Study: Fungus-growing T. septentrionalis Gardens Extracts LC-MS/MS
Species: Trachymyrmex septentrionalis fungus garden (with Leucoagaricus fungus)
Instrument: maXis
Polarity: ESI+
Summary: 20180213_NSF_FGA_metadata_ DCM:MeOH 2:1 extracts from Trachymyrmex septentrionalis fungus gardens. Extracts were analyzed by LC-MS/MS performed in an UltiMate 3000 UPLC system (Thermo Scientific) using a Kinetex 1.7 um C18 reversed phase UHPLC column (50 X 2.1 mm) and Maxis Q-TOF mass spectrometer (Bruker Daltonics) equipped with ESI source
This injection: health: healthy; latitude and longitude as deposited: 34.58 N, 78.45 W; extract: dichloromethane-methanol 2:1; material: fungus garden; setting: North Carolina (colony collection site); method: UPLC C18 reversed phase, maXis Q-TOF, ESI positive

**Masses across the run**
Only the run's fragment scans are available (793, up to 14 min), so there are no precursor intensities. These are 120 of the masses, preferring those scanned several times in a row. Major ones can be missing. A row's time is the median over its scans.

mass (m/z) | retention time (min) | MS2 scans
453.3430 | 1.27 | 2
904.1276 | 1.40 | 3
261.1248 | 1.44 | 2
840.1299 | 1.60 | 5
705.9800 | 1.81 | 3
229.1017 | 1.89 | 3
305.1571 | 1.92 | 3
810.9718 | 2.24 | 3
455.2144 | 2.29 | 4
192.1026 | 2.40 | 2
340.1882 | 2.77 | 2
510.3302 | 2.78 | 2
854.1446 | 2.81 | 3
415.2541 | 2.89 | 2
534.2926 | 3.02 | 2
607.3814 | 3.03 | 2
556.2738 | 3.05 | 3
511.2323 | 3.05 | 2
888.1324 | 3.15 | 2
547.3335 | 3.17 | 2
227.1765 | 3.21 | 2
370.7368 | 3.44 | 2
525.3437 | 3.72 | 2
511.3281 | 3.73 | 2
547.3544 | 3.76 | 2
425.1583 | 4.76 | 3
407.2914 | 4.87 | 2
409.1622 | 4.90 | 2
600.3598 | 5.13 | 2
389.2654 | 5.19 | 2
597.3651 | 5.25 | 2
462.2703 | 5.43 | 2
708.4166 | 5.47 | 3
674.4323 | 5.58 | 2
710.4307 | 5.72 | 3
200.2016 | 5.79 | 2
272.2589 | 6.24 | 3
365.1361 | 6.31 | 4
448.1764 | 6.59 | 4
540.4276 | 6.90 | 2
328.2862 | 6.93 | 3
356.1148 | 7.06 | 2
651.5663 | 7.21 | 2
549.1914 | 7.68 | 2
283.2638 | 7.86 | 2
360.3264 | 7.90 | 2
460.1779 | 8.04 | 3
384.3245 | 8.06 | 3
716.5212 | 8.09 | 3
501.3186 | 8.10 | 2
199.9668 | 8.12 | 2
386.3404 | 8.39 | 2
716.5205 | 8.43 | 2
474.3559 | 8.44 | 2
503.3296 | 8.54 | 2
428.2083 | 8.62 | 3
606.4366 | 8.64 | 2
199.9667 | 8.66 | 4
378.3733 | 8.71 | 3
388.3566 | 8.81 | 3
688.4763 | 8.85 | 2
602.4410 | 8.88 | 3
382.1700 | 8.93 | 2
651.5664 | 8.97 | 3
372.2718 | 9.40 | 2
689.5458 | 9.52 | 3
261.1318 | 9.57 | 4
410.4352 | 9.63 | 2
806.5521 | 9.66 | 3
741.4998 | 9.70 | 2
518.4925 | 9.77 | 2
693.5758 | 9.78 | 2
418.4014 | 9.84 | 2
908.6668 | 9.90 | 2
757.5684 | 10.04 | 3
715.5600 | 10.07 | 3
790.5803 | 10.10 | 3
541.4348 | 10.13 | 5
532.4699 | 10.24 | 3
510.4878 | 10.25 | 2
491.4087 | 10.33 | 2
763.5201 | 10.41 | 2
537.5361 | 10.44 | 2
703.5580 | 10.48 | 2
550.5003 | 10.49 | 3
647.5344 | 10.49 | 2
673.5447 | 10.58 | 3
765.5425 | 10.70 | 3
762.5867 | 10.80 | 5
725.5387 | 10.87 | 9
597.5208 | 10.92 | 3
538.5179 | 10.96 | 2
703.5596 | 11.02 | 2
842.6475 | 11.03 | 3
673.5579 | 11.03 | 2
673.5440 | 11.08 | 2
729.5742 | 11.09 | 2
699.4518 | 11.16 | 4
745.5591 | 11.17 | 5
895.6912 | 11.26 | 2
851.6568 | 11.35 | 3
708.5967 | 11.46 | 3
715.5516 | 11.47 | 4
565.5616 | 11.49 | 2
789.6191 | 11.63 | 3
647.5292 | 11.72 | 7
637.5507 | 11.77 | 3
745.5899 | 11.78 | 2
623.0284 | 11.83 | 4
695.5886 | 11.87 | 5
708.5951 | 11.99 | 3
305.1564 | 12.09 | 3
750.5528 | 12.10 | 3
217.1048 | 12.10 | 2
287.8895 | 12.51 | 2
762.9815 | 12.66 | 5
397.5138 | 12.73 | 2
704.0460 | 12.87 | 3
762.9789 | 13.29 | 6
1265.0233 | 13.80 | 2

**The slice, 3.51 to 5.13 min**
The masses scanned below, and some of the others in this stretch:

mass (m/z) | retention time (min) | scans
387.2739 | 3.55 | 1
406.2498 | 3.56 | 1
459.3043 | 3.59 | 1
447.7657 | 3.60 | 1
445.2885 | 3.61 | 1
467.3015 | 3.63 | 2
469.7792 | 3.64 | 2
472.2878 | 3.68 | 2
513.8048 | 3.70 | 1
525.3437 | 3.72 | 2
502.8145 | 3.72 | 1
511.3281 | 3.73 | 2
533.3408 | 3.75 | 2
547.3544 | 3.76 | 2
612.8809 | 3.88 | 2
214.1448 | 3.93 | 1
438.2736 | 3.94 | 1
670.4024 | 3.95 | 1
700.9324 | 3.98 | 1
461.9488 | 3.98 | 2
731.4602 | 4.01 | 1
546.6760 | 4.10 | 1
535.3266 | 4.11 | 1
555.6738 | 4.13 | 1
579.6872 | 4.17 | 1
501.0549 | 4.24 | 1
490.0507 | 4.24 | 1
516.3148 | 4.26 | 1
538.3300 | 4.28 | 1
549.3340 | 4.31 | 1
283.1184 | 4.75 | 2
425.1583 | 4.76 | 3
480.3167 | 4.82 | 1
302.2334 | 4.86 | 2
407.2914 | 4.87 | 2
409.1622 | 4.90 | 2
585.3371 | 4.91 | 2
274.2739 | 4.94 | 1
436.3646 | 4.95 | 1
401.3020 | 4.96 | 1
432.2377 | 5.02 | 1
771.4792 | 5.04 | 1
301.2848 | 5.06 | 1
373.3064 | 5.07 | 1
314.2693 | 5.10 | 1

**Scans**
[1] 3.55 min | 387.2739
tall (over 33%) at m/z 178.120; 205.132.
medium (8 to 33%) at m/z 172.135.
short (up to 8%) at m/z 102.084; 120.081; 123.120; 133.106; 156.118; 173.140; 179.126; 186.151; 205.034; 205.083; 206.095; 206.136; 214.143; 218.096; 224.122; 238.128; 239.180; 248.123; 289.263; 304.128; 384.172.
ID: Ion formula C20H36N4NaO2+; adduct and structure open.
Peak formulas, by exact mass:
  205.132 C10H18N2NaO+ (loss of C10H18N2O)
  178.120 C9H17NNaO+
  172.135 C9H18NO2+
  120.081 C8H10N+

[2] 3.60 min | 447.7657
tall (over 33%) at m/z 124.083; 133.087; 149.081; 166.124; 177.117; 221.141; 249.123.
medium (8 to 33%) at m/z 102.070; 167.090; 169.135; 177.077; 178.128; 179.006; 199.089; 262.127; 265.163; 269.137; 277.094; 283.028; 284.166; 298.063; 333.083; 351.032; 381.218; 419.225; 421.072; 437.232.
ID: Low-mass fragments fit 169.135 C9H17N2O+, 166.124 C10H16NO+.

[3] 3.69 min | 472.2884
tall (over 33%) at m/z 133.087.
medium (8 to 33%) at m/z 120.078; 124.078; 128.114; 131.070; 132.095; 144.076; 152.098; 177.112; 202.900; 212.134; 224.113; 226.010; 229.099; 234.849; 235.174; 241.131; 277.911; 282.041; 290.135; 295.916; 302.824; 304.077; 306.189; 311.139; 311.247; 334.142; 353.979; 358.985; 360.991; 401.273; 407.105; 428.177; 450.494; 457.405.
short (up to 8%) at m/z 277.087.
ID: Ion formula probably C24H42NO8+.

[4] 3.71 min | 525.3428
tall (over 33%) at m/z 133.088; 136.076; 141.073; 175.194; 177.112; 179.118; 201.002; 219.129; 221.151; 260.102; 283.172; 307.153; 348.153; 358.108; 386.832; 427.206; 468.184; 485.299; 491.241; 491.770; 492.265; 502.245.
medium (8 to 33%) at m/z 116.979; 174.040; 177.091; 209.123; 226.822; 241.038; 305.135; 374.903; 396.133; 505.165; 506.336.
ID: Ion formula probably C29H49O8+. Some main peaks are unassigned, so the spectrum may be mixed.

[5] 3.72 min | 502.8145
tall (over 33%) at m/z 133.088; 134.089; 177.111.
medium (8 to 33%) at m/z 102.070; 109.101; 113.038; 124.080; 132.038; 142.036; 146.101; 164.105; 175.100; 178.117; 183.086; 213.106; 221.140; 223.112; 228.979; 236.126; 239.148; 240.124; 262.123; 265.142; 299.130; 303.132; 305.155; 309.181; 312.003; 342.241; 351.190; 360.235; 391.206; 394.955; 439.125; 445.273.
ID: Low-mass fragments fit 113.038 C9H5+, 109.101 C8H13+.

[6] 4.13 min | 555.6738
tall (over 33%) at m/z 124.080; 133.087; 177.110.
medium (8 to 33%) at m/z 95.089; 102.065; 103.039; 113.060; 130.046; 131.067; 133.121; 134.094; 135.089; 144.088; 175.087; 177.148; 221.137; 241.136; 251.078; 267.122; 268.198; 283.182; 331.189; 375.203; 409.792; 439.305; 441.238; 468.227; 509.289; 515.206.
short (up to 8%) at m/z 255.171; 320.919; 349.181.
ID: Low-mass fragments fit 103.039 C4H7O3+, 102.065 C3H8N3O+.

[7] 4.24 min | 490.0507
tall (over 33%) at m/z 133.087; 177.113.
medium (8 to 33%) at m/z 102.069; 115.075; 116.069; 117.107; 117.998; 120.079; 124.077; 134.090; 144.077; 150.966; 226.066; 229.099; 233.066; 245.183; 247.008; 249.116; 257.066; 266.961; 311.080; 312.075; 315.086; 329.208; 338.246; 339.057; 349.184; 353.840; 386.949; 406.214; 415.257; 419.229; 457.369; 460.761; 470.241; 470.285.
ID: Low-mass fragments fit 124.077 C7H10NO+, 116.069 C5H10NO2+.

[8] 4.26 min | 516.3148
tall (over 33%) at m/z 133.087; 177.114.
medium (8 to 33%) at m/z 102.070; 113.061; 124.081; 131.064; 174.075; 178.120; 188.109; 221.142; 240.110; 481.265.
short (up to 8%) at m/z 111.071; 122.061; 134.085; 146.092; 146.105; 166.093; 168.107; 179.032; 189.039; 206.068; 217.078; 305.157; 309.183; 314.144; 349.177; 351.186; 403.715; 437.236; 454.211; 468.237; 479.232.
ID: Ion formula probably C26H46NO9+.
Peak formulas, by exact mass:
  314.144 C11H24NO9+
  189.039 C7H9O6+
  177.114 C11H15NO+•
  133.087 C6H13O3+
  122.061 C7H8NO+

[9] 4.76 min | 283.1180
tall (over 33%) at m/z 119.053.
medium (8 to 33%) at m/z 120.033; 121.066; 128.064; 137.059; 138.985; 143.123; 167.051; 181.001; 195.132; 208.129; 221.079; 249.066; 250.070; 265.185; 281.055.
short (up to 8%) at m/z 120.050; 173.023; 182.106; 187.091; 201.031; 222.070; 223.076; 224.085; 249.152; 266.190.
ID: Neutral losses: C6H10O4 to 137.059. Low-mass fragments fit 121.066 C8H9O+.

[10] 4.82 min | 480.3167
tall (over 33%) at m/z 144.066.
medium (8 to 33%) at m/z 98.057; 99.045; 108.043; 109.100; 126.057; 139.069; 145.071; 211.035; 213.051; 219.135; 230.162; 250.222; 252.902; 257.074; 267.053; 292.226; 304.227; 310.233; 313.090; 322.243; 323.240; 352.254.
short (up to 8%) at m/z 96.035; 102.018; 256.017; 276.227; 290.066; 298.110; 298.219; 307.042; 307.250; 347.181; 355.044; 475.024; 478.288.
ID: Low-mass fragments fit 144.066 C6H10NO3+, 102.018 C3H4NO3+, 99.045 C5H7O2+.

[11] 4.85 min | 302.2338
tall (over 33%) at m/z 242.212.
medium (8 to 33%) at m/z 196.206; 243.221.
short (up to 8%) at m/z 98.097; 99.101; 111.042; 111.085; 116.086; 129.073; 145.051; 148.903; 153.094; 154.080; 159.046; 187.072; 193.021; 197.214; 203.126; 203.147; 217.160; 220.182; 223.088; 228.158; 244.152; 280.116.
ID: Ion formula probably C16H32NO4+.
Peak formulas, by exact mass:
  242.212 C14H28NO2+ (loss of C2H4O2)
  196.206 C13H26N+ (loss of C3H6O4)

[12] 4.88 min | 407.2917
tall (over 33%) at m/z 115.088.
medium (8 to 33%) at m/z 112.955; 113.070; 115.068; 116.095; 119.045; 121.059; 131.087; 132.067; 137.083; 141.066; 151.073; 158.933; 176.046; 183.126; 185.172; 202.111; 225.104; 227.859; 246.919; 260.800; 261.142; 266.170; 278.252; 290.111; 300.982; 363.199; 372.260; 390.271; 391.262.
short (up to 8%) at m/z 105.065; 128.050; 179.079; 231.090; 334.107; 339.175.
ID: Ion formula probably C23H39N2O4+. This scan alone may not settle the call.
Peak formulas, by exact mass:
  391.262 C22H35N2O4+ (loss of CH4)
  202.111 C12H14N2O+•
  176.046 C10H8O3+•
  141.066 C6H9N2O2+
  132.067 C5H10NO3+
  131.087 C10H11+
  128.050 C9H6N+
  119.045 C3H7N2O3+
  115.088 C5H11N2O+
  113.070 C5H9N2O+
  105.065 C3H9N2O2+

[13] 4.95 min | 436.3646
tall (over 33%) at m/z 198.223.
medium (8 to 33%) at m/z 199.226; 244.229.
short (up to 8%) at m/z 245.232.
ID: Ranked ion formulas (unconfirmed): C23H50NO6+, score 0.09.

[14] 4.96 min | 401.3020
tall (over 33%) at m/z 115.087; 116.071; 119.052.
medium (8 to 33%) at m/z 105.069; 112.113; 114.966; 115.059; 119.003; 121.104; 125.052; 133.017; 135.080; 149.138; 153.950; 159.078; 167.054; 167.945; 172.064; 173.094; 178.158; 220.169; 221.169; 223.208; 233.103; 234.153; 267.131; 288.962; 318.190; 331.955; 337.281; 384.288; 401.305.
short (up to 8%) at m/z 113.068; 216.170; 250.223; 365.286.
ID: Low-mass fragments fit 116.071 C5H10NO2+, 115.087 C5H11N2O+, 112.113 C7H14N+.

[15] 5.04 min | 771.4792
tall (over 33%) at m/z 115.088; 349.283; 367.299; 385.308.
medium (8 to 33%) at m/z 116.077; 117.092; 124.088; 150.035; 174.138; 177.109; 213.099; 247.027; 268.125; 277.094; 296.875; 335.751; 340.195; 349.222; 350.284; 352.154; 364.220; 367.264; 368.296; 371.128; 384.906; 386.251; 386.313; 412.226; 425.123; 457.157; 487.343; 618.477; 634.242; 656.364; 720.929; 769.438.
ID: Low-mass fragments fit 117.092 C6H13O2+, 115.088 C5H11N2O+.

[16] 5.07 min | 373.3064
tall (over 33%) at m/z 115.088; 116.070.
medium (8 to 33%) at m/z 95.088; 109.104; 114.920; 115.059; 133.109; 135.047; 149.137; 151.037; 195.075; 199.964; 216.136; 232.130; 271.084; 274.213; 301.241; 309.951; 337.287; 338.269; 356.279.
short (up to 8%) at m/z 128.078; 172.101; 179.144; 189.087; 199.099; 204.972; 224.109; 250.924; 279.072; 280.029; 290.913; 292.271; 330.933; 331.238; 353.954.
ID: Ion formula probably C20H41N2O4+. Some main peaks are unassigned, so the spectrum may be mixed.

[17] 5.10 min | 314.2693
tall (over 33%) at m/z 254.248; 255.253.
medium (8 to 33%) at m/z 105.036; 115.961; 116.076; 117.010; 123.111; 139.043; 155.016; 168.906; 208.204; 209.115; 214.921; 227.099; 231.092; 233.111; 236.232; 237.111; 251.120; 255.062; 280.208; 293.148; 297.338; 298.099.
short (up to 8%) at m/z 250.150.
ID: Ion formula C18H36NO3+; adduct and structure open. Some main peaks are unassigned, so the spectrum may be mixed.

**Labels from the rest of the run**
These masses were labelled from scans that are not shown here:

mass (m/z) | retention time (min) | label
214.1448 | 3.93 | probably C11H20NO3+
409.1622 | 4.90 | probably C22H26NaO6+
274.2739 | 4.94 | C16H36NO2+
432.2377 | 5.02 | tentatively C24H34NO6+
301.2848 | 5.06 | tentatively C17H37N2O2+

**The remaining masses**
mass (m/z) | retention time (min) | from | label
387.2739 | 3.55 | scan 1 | C20H36N4NaO2+
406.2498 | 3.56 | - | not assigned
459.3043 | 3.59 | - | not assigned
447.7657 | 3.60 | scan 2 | not assigned
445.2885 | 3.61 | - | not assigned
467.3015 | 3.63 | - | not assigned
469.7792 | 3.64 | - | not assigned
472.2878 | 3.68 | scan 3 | tentatively C24H42NO8+
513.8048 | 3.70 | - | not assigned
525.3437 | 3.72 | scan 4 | tentatively C29H49O8+ (the spectrum may be mixed)
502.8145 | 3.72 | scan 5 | not assigned
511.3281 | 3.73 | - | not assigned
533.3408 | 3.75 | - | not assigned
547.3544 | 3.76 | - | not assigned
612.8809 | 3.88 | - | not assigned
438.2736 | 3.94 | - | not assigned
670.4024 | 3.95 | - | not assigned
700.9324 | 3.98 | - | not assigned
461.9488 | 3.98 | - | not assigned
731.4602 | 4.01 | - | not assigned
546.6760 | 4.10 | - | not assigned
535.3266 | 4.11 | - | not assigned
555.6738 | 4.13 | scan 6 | not assigned
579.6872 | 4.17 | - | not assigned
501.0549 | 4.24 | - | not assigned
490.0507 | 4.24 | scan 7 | not assigned
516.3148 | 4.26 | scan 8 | tentatively C26H46NO9+
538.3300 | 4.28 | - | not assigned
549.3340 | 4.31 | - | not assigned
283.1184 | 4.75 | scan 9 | not assigned
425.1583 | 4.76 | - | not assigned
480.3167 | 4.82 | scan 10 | not assigned
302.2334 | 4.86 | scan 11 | tentatively C16H32NO4+
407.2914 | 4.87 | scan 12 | tentatively C23H39N2O4+
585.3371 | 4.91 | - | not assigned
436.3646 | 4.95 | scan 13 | not assigned
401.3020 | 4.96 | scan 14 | not assigned
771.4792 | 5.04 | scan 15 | not assigned
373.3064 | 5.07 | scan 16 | tentatively C20H41N2O4+ (the spectrum may be mixed)
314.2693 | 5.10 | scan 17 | probably C18H36NO3+ (the spectrum may be mixed)